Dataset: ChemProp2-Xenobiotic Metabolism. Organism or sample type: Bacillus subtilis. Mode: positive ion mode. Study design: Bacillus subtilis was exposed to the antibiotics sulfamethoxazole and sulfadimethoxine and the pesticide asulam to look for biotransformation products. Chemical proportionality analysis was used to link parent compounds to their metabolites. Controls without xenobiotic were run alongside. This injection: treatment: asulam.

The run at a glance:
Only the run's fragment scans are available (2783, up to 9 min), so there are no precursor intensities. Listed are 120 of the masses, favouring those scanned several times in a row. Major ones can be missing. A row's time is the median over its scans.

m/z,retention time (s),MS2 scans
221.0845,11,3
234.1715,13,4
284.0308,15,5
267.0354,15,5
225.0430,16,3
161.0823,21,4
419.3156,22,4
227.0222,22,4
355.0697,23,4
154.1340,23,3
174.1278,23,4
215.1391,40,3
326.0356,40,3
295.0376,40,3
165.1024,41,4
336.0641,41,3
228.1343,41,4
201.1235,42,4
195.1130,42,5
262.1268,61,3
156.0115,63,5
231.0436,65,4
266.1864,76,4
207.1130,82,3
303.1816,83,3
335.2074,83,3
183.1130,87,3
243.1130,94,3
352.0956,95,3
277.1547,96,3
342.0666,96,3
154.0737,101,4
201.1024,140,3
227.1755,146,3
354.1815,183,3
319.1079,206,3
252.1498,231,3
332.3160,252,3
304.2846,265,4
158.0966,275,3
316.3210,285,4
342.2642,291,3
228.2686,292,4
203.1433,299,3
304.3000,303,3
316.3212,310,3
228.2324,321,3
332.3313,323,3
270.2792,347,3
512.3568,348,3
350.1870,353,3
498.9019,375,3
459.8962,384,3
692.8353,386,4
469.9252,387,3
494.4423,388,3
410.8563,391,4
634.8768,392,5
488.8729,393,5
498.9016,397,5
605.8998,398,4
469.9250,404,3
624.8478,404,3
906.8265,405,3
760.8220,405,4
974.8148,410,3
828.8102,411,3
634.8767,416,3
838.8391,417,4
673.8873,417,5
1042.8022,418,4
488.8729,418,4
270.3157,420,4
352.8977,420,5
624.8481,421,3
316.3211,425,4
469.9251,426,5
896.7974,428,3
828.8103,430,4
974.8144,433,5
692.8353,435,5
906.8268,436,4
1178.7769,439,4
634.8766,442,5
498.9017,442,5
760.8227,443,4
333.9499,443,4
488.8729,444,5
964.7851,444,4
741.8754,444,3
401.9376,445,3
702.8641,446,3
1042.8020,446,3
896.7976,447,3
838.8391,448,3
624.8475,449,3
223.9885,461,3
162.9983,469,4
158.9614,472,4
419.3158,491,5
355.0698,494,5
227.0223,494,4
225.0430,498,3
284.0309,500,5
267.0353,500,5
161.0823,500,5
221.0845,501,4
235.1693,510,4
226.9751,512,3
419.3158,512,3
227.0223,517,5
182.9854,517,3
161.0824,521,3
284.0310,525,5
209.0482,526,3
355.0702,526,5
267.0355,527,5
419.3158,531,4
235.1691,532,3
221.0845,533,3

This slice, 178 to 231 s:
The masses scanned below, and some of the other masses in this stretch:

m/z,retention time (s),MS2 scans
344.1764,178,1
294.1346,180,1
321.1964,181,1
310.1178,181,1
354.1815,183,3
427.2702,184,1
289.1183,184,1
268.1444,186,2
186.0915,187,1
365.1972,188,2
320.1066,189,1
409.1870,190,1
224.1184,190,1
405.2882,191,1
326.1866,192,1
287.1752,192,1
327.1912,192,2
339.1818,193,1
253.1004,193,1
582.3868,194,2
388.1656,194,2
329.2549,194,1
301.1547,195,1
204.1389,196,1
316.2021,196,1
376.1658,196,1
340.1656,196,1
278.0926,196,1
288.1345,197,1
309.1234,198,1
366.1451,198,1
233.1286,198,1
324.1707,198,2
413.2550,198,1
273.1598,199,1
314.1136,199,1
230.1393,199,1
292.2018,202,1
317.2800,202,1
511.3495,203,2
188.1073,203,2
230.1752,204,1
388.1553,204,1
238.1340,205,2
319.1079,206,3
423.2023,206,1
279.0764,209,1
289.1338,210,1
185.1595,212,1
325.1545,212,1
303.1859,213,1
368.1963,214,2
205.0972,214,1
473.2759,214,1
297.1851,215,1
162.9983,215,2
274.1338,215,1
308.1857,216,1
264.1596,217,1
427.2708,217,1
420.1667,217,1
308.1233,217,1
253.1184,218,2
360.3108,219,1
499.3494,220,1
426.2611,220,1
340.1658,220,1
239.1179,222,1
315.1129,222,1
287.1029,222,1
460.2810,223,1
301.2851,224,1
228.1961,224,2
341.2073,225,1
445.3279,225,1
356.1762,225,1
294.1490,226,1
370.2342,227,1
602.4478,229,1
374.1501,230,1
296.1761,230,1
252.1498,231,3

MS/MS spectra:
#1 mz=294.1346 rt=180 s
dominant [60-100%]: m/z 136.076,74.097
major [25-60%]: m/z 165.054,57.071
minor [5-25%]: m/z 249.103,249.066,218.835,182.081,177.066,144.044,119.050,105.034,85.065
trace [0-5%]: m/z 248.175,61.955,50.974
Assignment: Likely formula C15H19NO5 ([M+H]+, ion C15H20NO5+). Likely class: Carboxylic acids and derivatives.
Peak formulas, by exact mass:
- 57.071 C4H9+
- 74.097 C4H12N+
- 85.065 C5H9O+
- 105.034 C7H5O+ (C8H15NO4 lost)
- 119.050 C8H7O+ (C7H13NO4 lost)
- 136.076 C8H10NO+ (C7H10O4 lost)
- 144.044 C9H6NO+ (C6H14O4 lost)
- 165.054 C9H9O3+ (C6H11NO2 lost)
- 182.081 C9H12NO3+ (C6H8O2 lost)

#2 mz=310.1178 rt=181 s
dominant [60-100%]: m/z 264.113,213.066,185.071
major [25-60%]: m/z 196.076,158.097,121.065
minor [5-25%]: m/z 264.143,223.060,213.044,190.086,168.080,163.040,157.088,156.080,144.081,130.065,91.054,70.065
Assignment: Likely formula C17H15N3O3 ([M+H]+, ion C17H16N3O3+).
Peak formulas, by exact mass:
- 70.065 C4H8N+
- 91.054 C7H7+
- 121.065 C8H9O+ (C9H7N3O2 lost)
- 130.065 C9H8N+ (C8H8N2O3 lost)
- 144.081 C10H10N+ (C7H6N2O3 lost)
- 157.088 C11H11N+•
- 158.097 C11H12N+ (C6H4N2O3 lost)
- 163.040 C9H7O3+ (C8H9N3 lost)
- 168.080 C12H10N+ (C5H6N2O3 lost)
- 185.071 C11H9N2O+ (C6H7NO2 lost)
- 190.086 C11H12NO2+ (C6H4N2O lost)
- 196.076 C13H10NO+ (C4H6N2O2 lost)
- 213.066 C12H9N2O2+ (C5H7NO lost)
- 264.113 C16H14N3O+ (CH2O2 lost)
Chance of each structure for C17H15N3O3 [M+H]+:
- O=C(O)C1CCCN1C(=O)c1cc2c(cn1)[nH]c1ccccc12 0.41
- not listed 0.59

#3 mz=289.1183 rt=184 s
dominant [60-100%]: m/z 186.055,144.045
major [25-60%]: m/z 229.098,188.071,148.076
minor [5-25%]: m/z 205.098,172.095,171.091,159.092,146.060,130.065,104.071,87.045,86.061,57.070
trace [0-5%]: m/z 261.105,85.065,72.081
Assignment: Likely formula C15H16N2O4 ([M+H]+, ion C15H17N2O4+).
Peak formulas, by exact mass:
- 57.070 C4H9+
- 72.081 C4H10N+
- 86.061 C4H8NO+
- 87.045 C4H7O2+
- 104.071 C4H10NO2+ (C11H7NO2 lost)
- 130.065 C9H8N+ (C6H9NO4 lost)
- 144.045 C9H6NO+ (C6H11NO3 lost)
- 146.060 C9H8NO+ (C6H9NO3 lost)
- 148.076 C9H10NO+ (C6H7NO3 lost)
- 159.092 C10H11N2+ (C5H6O4 lost)
- 171.091 C11H11N2+ (C4H6O4 lost)
- 186.055 C11H8NO2+ (C4H9NO2 lost)
- 188.071 C11H10NO2+ (C4H7NO2 lost)
- 205.098 C11H13N2O2+ (C4H4O2 lost)
- 229.098 C13H13N2O2+ (C2H4O2 lost)

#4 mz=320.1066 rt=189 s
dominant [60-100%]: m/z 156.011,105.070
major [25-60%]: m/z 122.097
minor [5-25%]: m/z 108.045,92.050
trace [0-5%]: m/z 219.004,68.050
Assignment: Likely formula C15H17N3O3S ([M+H]+, ion C15H18N3O3S+).
Peak formulas, by exact mass:
- 92.050 C6H6N+
- 105.070 C8H9+
- 108.045 C6H6NO+
- 122.097 C8H12N+ (C7H6N2O3S lost)
- 156.011 C6H6NO2S+ (C9H12N2O lost)
Chance of each structure for C15H17N3O3S [M+H]+:
- Nc1ccc(S(=O)(=O)NC(=O)NCCc2ccccc2)cc1 (in silico) 0.23
- not listed 0.77

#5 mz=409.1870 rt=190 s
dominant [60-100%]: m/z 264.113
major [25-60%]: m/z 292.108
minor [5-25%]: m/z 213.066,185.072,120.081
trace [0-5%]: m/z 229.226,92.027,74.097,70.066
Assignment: Likely formula C22H24N4O4 ([M+H]+, ion C22H25N4O4+).
Peak formulas, by exact mass:
- 120.081 C8H10N+
- 185.072 C11H9N2O+
- 213.066 C12H9N2O2+ (C10H16N2O2 lost)
- 264.113 C16H14N3O+ (C6H11NO3 lost)
- 292.108 C17H14N3O2+ (C5H11NO2 lost)

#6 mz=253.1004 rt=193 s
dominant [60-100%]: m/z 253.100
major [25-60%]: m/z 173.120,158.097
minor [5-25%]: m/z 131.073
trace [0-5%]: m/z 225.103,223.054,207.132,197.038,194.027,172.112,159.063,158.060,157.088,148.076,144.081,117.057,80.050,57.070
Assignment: Likely formula C12H16N2O2S ([M+H]+, ion C12H17N2O2S+).
Peak formulas, by exact mass:
- 57.070 C4H9+ (C8H8N2O2S lost)
- 80.050 C5H6N+ (C7H11NO2S lost)
- 131.073 C9H9N+•
- 144.081 C10H10N+ (C2H7NO2S lost)
- 148.076 C9H10NO+ (C3H7NOS lost)
- 158.060 C10H8NO+
- 158.097 C11H12N+ (CH5NO2S lost)
- 172.112 C12H14N+ (H3NO2S lost)
- 173.120 C12H15N+•
- 194.027 C9H8NO2S+ (C3H9N lost)
- 197.038 C8H9N2O2S+ (C4H8 lost)
- 223.054 C10H11N2O2S+ (C2H6 lost)
- 253.100 precursor

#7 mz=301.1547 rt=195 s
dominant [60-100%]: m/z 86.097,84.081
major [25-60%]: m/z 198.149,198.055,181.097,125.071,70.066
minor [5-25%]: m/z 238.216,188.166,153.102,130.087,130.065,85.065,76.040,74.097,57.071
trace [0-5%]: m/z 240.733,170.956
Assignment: Ion formula C17H21N2O3+; adduct and structure open.
Peak formulas, by exact mass:
- 57.071 C4H9+
- 70.066 C4H8N+
- 74.097 C4H12N+
- 76.040 C2H6NO2+
- 84.081 C5H10N+
- 85.065 C5H9O+
- 86.097 C5H12N+
- 125.071 C6H9N2O+ (C11H12O2 lost)
- 130.065 C9H8N+ (C8H13NO3 lost)
- 130.087 C6H12NO2+ (C11H9NO lost)
- 153.102 C8H13N2O+ (C9H8O2 lost)
- 181.097 C9H13N2O2+ (C8H8O lost)
- 198.055 C12H8NO2+ (C5H13NO lost)

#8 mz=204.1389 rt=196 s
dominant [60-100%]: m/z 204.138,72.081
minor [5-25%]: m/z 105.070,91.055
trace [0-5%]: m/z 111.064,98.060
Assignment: Ion formula C13H18NO+; adduct and structure open.
Peak formulas, by exact mass:
- 72.081 C4H10N+ (C9H8O lost)
- 91.055 C7H7+ (C6H11NO lost)
- 105.070 C8H9+ (C5H9NO lost)
- 204.138 precursor
Chance of each structure for C13H17NO [M+H]+:
- 3-phenyl-1-(pyrrolidin-1-yl)propan-1-one, O=C(CCc1ccccc1)N1CCCC1 0.46
- not listed 0.54

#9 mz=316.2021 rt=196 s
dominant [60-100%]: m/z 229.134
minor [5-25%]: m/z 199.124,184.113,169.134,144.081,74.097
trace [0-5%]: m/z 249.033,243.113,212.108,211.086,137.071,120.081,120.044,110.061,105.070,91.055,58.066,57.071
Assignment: Level 4: C18H25N3O2 | [M+H]+.
Peak formulas, by exact mass:
- 74.097 C4H12N+
- 144.081 C10H10N+ (C8H16N2O2 lost)
- 169.134 C9H17N2O+ (C9H9NO lost)
- 184.113 C13H14N+ (C5H12N2O2 lost)
- 199.124 C13H15N2+ (C5H11NO2 lost)
- 229.134 C14H17N2O+ (C4H9NO lost)

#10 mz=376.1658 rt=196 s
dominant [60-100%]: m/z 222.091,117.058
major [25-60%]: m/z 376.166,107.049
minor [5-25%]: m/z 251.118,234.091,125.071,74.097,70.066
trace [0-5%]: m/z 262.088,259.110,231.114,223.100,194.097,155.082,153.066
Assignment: Likely formula C22H21N3O3 ([M+H]+, ion C22H22N3O3+).
Peak formulas, by exact mass:
- 70.066 C4H8N+
- 74.097 C4H12N+
- 107.049 C7H7O+
- 117.058 C8H7N+•
- 125.071 C6H9N2O+
- 155.082 C7H11N2O2+
- 222.091 C15H12NO+ (C7H10N2O2 lost)
- 234.091 C16H12NO+ (C6H10N2O2 lost)
- 251.118 C16H15N2O+ (C6H7NO2 lost)
- 376.166 precursor

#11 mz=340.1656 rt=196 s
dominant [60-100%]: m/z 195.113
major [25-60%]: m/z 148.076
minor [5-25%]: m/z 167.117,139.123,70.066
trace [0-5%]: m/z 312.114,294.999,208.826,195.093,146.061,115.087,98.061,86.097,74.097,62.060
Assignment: Ion formula probably C19H22N3O3+.
Peak formulas, by exact mass:
- 70.066 C4H8N+
- 86.097 C5H12N+
- 139.123 C8H15N2+
- 148.076 C9H10NO+ (C10H12N2O2 lost)
- 167.117 C9H15N2O+ (C10H7NO2 lost)
- 195.093 C13H11N2+ (C6H11NO3 lost)
- 195.113 C10H15N2O2+ (C9H7NO lost)

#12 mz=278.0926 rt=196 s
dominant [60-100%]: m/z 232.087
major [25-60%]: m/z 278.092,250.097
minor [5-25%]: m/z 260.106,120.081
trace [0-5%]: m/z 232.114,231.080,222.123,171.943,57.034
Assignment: Ion formula C16H12N3O2+; adduct and structure open.
Peak formulas, by exact mass:
- 232.087 C15H10N3+ (CH2O2 lost)
- 250.097 C15H12N3O+ (CO lost)
- 278.092 precursor
Chance of each structure for C16H11N3O2 [M+H]+:
- 2-indolo[3,2-b]quinoxalin-6-ylacetic acid, O=C(O)Cn1c2ccccc2c2nc3ccccc3nc21 0.18
- 2,6-dipyridin-2-ylpyridine-4-carboxylic acid, O=C(O)c1cc(-c2ccccn2)nc(-c2ccccn2)c1 0.11
- Indirubin-3'-monoxime, O=Nc1c(-c2c(O)[nH]c3ccccc23)[nH]c2ccccc12 0.03
- not listed 0.68

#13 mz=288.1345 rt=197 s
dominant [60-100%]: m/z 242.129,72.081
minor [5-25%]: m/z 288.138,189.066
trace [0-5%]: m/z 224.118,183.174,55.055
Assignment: Ion formula C15H18N3O3+; adduct and structure open.
Peak formulas, by exact mass:
- 72.081 C4H10N+
- 189.066 C10H9N2O2+ (C5H9NO lost)
- 242.129 C14H16N3O+ (CH2O2 lost)
- 288.138 precursor

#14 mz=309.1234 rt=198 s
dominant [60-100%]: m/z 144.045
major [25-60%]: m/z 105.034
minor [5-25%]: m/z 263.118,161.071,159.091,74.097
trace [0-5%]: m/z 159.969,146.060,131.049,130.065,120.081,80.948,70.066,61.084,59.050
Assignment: Likely formula C18H16N2O3 ([M+H]+, ion C18H17N2O3+).
Peak formulas, by exact mass:
- 105.034 C7H5O+
- 130.065 C9H8N+ (C9H9NO3 lost)
- 144.045 C9H6NO+ (C9H11NO2 lost)
- 159.091 C10H11N2+ (C8H6O3 lost)
- 161.071 C9H9N2O+ (C9H8O2 lost)
- 263.118 C17H15N2O+ (CH2O2 lost)
Chance of each structure for C18H16N2O3 [M+H]+:
- N-Benzoyl-L-Tryptophan, O=C(NC(Cc1c[nH]c2ccccc12)C(=O)O)c1ccccc1 0.10
- 2-(1H-indole-2-carbonylamino)-3-phenylpropanoic acid, O=C(NC(Cc1ccccc1)C(=O)O)c1cc2ccccc2[nH]1 0.05
- not listed 0.85

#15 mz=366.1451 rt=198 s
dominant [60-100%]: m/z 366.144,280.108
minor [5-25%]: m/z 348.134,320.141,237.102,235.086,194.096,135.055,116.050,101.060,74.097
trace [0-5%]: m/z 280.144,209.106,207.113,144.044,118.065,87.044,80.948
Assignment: Likely formula C20H19N3O4 ([M+H]+, ion C20H20N3O4+).
Peak formulas, by exact mass:
- 74.097 C4H12N+
- 101.060 C5H9O2+
- 116.050 C8H6N+
- 118.065 C8H8N+
- 135.055 C7H7N2O+
- 194.096 C14H12N+ (C6H8N2O4 lost)
- 235.086 C15H11N2O+ (C5H9NO3 lost)
- 237.102 C15H13N2O+ (C5H7NO3 lost)
- 280.108 C16H14N3O2+ (C4H6O2 lost)
- 320.141 C19H18N3O2+ (CH2O2 lost)
- 366.144 precursor

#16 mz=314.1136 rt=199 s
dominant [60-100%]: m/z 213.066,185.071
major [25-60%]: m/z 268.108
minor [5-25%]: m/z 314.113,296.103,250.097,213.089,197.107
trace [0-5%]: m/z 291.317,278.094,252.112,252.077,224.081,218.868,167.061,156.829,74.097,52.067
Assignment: [M+H]+ of C16H15N3O4; best candidate, uncertain: CC(O)C(NC(=O)c1cc2c(cn1)[nH]c1ccccc12)C(=O)O.
Peak formulas, by exact mass:
- 167.061 C11H7N2+ (C5H9NO4 lost)
- 185.071 C11H9N2O+ (C5H7NO3 lost)
- 197.107 C13H13N2+ (C3H3NO4 lost)
- 213.066 C12H9N2O2+ (C4H7NO2 lost)
- 250.097 C15H12N3O+ (CH2O2 + H2O lost)
- 268.108 C15H14N3O2+ (CH2O2 lost)
- 296.103 C16H14N3O3+ (H2O lost)
- 314.113 precursor
Chance of each structure for C16H15N3O4 [M+H]+:
- CC(O)C(NC(=O)c1cc2c(cn1)[nH]c1ccccc12)C(=O)O 0.65
- not listed 0.35

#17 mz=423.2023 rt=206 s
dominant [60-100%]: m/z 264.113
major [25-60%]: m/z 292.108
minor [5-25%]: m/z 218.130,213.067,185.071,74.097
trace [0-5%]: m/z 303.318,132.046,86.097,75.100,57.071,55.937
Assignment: Likely formula C23H26N4O4 ([M+H]+, ion C23H27N4O4+).
Peak formulas, by exact mass:
- 74.097 C4H12N+
- 185.071 C11H9N2O+
- 213.067 C12H9N2O2+
- 218.130 C12H16N3O+
- 264.113 C16H14N3O+ (C7H13NO3 lost)
- 292.108 C17H14N3O2+ (C6H13NO2 lost)

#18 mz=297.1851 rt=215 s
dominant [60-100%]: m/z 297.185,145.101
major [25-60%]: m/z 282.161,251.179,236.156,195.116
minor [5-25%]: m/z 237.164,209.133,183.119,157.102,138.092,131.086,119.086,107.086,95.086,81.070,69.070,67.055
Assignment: Ion formula C20H25O2+; adduct and structure open. Likely class: Prenol lipids.
Peak formulas, by exact mass:
- 67.055 C5H7+
- 69.070 C5H9+
- 81.070 C6H9+
- 95.086 C7H11+
- 107.086 C8H11+ (C12H14O2 lost)
- 119.086 C9H11+ (C11H14O2 lost)
- 131.086 C10H11+ (C10H14O2 lost)
- 145.101 C11H13+ (C9H12O2 lost)
- 157.102 C12H13+ (C8H12O2 lost)
- 209.133 C16H17+ (C4H8O2 lost)
- 236.156 C18H20+•
- 237.164 C18H21+ (C2H4O2 lost)
- 251.179 C19H23+ (CH2O2 lost)
- 297.185 precursor

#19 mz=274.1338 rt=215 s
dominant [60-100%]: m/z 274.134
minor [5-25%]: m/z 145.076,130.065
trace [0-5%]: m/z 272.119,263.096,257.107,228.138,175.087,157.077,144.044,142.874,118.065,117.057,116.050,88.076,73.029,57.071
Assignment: Likely formula C18H15N3 ([M+H]+, ion C18H16N3+).
Peak formulas, by exact mass:
- 57.071 C4H9+
- 116.050 C8H6N+ (C10H10N2 lost)
- 118.065 C8H8N+ (C10H8N2 lost)
- 130.065 C9H8N+ (C9H8N2 lost)
- 145.076 C9H9N2+ (C9H7N lost)
- 157.077 C10H9N2+ (C8H7N lost)
- 257.107 C18H13N2+ (NH3 lost)
- 274.134 precursor
Chance of each structure for C18H15N3 [M+H]+:
- Cc1nc(Cc2c[nH]c3ccccc23)nc2ccccc12 (in silico) 0.15
- 2-(indol-1-ylmethyl)-4-methylquinazoline, Cc1nc(Cn2ccc3ccccc32)nc2ccccc12 0.06
- not listed 0.79

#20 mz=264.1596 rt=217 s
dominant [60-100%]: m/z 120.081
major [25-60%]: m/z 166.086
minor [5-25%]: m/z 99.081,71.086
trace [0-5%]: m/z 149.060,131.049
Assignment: Likely formula C15H21NO3 ([M+H]+, ion C15H22NO3+).
Peak formulas, by exact mass:
- 71.086 C5H11+ (C10H11NO3 lost)
- 99.081 C6H11O+ (C9H11NO2 lost)
- 120.081 C8H10N+ (C7H12O3 lost)
- 166.086 C9H12NO2+ (C6H10O lost)
Chance of each structure for C15H21NO3 [M+H]+:
- Phe-C6:0, CCCCCC(=O)NC(Cc1ccccc1)C(=O)O 0.10
- 2-(4-methylpentanoylamino)-3-phenylpropanoic acid, CC(C)CCC(=O)NC(Cc1ccccc1)C(=O)O 0.07
- not listed 0.83

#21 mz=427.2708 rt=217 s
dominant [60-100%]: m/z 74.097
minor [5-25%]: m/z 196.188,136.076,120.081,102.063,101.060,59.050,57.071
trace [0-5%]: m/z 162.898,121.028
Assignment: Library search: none. No formula scored well. Low-mass fragments fit 136.076 C8H10NO+, 120.081 C8H10N+, 101.060 C5H9O2+.

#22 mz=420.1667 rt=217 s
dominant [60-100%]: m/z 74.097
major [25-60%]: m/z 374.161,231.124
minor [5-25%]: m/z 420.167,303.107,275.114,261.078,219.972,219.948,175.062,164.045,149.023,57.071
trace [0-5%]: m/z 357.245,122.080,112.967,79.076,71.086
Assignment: Likely formula C22H21N5O4 ([M+H]+, ion C22H22N5O4+).
Peak formulas, by exact mass:
- 57.071 C4H9+
- 71.086 C5H11+
- 74.097 C4H12N+
- 149.023 C8H5O3+
- 164.045 C7H6N3O2+
- 175.062 C8H7N4O+
- 231.124 C12H15N4O+ (C10H7NO3 lost)
- 261.078 C15H9N4O+ (C7H13NO3 lost)
- 275.114 C13H15N4O3+ (C9H7NO lost)
- 374.161 C21H20N5O2+ (CH2O2 lost)
- 420.167 precursor

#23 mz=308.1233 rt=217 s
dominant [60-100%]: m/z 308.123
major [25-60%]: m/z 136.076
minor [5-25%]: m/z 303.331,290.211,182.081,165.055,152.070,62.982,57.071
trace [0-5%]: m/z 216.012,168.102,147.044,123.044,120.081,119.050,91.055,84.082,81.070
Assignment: Appears at about the same time as scan 20, and together they fit one molecule, C15H21NO3, as [M+H]+ there and [M+2Na-H]+ here. Going by this scan only: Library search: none. Formula candidates: C10H24NNaO6P+ 0.18. Low-mass fragments fit 168.102 C9H14NO2+, 152.070 C8H10NO2+, 136.076 C8H10NO+, 123.044 C7H7O2+, 120.081 C8H10N+, 81.070 C6H9+. Possible markers: 136.076 (tyrosine immonium).

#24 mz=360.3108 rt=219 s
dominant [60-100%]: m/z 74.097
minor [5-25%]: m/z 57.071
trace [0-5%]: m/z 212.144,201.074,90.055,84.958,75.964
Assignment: Ion formula probably C20H42NO4+.
Peak formulas, by exact mass:
- 57.071 C4H9+
- 74.097 C4H12N+

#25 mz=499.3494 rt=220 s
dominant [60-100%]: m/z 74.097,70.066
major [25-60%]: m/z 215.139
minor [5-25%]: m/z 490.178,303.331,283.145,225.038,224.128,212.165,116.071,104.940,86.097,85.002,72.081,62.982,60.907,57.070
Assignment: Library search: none. No formula scored well. Low-mass fragments fit 116.071 C5H10NO2+, 86.097 C5H12N+, 72.081 C4H10N+, 57.070 C4H9+.

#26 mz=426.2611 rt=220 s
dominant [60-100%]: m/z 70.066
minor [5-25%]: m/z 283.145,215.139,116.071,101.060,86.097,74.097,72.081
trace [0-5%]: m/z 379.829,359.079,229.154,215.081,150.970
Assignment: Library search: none. No formula scored well. Low-mass fragments fit 116.071 C5H10NO2+, 101.060 C5H9O2+, 86.097 C5H12N+, 72.081 C4H10N+.

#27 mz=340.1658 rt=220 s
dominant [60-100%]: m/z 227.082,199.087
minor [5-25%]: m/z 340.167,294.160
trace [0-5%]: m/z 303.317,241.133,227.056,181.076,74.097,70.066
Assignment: Tentatively Cc1nc(C(=O)NC(CC(C)C)C(=O)O)cc2c1[nH]c1ccccc12 or a related isomer (C19H21N3O3, [M+H]+). Likely class: Harmala alkaloids.
Peak formulas, by exact mass:
- 199.087 C12H11N2O+ (C7H11NO2 lost)
- 227.082 C13H11N2O2+ (C6H11NO lost)
- 294.160 C18H20N3O+ (CH2O2 lost)
- 340.167 precursor

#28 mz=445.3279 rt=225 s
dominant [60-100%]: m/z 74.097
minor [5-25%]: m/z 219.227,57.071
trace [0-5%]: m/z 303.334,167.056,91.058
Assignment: Ion formula probably C23H45N2O6+. This ion alone may not settle the call.
Peak formulas, by exact mass:
- 57.071 C4H9+
- 74.097 C4H12N+

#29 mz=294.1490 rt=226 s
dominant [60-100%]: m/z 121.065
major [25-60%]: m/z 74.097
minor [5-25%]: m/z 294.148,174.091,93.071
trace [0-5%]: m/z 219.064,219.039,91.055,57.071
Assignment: Ion formula C19H20NO2+; adduct and structure open.
Peak formulas, by exact mass:
- 74.097 C4H12N+
- 93.071 C7H9+
- 121.065 C8H9O+ (C11H11NO lost)
- 174.091 C11H12NO+ (C8H8O lost)
- 294.148 precursor

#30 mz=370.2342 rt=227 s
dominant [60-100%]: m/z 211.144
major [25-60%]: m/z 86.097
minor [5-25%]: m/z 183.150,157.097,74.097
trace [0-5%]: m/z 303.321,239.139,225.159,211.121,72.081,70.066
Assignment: Ion formula probably C18H32N3O5+.
Peak formulas, by exact mass:
- 72.081 C4H10N+
- 74.097 C4H12N+
- 86.097 C5H12N+
- 157.097 C7H13N2O2+
- 183.150 C10H19N2O+ (C8H13NO4 lost)
- 211.144 C11H19N2O2+ (C7H13NO3 lost)

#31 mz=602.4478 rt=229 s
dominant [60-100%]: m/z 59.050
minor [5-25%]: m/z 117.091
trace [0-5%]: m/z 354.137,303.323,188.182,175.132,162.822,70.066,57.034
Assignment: Likely formula C29H60O11 ([M+NH4]+, ion C29H64NO11+).
Peak formulas, by exact mass:
- 57.034 C3H5O+
- 59.050 C3H7O+
- 117.091 C6H13O2+
- 175.132 C9H19O3+
Chance of each structure for C29H60O11 [M+NH4]+:
- CC(O)COC(C)COC(C)COC(C)COC(C)COC(C)COC(C)COC(C)COC(C)COCCO (in silico) 0.13
- CC(CO)OCC(C)OCC(C)OCC(C)OCC(C)OCC(C)OCC(C)OCC(C)OCC(C)OCCO (in silico) 0.09
- CCOCC(O)COC(C)COC(C)COC(C)COC(C)COC(C)COC(C)COC(C)COC(C)CO 0.04
- not listed 0.74

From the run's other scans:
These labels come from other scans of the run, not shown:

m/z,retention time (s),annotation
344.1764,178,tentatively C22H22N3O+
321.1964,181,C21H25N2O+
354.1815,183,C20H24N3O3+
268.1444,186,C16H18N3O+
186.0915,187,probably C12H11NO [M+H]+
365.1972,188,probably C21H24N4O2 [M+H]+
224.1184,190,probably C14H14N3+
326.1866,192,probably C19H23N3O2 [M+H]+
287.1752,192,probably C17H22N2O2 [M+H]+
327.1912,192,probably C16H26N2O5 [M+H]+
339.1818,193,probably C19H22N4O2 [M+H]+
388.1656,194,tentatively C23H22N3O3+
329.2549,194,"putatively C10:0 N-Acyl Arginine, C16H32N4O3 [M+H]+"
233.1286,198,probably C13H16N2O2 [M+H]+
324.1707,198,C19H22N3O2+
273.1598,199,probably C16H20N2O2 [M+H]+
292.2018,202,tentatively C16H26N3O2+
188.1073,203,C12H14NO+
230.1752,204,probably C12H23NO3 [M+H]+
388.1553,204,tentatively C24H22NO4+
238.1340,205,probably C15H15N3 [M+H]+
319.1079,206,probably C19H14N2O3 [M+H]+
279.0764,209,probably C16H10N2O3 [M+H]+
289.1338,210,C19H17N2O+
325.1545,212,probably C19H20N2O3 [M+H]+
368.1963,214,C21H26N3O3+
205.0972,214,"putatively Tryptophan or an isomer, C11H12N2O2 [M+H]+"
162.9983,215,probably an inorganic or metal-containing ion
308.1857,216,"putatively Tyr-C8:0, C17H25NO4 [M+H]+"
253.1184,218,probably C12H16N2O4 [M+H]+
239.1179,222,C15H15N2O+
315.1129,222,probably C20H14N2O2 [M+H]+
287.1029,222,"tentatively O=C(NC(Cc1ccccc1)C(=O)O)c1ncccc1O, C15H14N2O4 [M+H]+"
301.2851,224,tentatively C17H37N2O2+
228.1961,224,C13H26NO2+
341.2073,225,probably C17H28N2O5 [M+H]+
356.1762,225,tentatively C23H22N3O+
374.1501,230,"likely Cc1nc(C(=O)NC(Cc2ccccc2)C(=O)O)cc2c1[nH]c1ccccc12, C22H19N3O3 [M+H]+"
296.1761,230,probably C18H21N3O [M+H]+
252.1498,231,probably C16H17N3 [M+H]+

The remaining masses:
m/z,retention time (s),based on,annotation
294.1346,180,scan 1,probably C15H19NO5 [M+H]+
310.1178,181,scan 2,probably C17H15N3O3 [M+H]+
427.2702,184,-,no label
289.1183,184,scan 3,probably C15H16N2O4 [M+H]+
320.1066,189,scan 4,probably C15H17N3O3S [M+H]+
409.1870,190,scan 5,probably C22H24N4O4 [M+H]+
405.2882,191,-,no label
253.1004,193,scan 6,probably C12H16N2O2S [M+H]+
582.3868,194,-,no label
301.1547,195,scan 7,C17H21N2O3+
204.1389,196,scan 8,C13H18NO+
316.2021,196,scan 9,probably C18H25N3O2 [M+H]+
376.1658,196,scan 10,probably C22H21N3O3 [M+H]+
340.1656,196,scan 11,tentatively C19H22N3O3+
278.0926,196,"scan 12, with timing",probably [M+H-2H2O]+ of the molecule that gives 314.1136 (tentatively CC(O)C(NC(=O)c1cc2c(cn1)[nH]c1ccccc12)C(=O)O)
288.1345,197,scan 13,C15H18N3O3+
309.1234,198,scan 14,probably C18H16N2O3 [M+H]+
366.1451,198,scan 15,probably C20H19N3O4 [M+H]+
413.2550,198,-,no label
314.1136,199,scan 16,"tentatively CC(O)C(NC(=O)c1cc2c(cn1)[nH]c1ccccc12)C(=O)O, C16H15N3O4 [M+H]+"
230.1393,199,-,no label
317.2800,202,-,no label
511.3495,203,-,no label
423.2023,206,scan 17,probably C23H26N4O4 [M+H]+
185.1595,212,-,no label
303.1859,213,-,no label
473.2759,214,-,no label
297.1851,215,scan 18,C20H25O2+
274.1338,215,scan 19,probably C18H15N3 [M+H]+
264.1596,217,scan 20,probably C15H21NO3 [M+H]+
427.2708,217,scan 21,no label
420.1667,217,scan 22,probably C22H21N5O4 [M+H]+
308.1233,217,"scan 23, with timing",probably [M+2Na-H]+ of the molecule that gives 264.1596 (C15H21NO3)
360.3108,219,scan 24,tentatively C20H42NO4+
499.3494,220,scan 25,no label
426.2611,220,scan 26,no label
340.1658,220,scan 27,"tentatively Cc1nc(C(=O)NC(CC(C)C)C(=O)O)cc2c1[nH]c1ccccc12 or an isomer, C19H21N3O3 [M+H]+"
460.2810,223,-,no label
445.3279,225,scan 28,tentatively C23H45N2O6+
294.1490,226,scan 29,C19H20NO2+
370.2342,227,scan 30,tentatively C18H32N3O5+
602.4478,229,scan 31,probably C29H60O11 [M+NH4]+

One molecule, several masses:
- At 199 s, 2 masses probably come from one molecule, tentatively CC(O)C(NC(=O)c1cc2c(cn1)[nH]c1ccccc12)C(=O)O (C16H15N3O4): 314.1136 [M+H]+ and 278.0926 [M+H-2H2O]+.
- At 217 s, 2 masses probably come from one molecule, C15H21NO3: 264.1596 [M+H]+ and 308.1233 [M+2Na-H]+.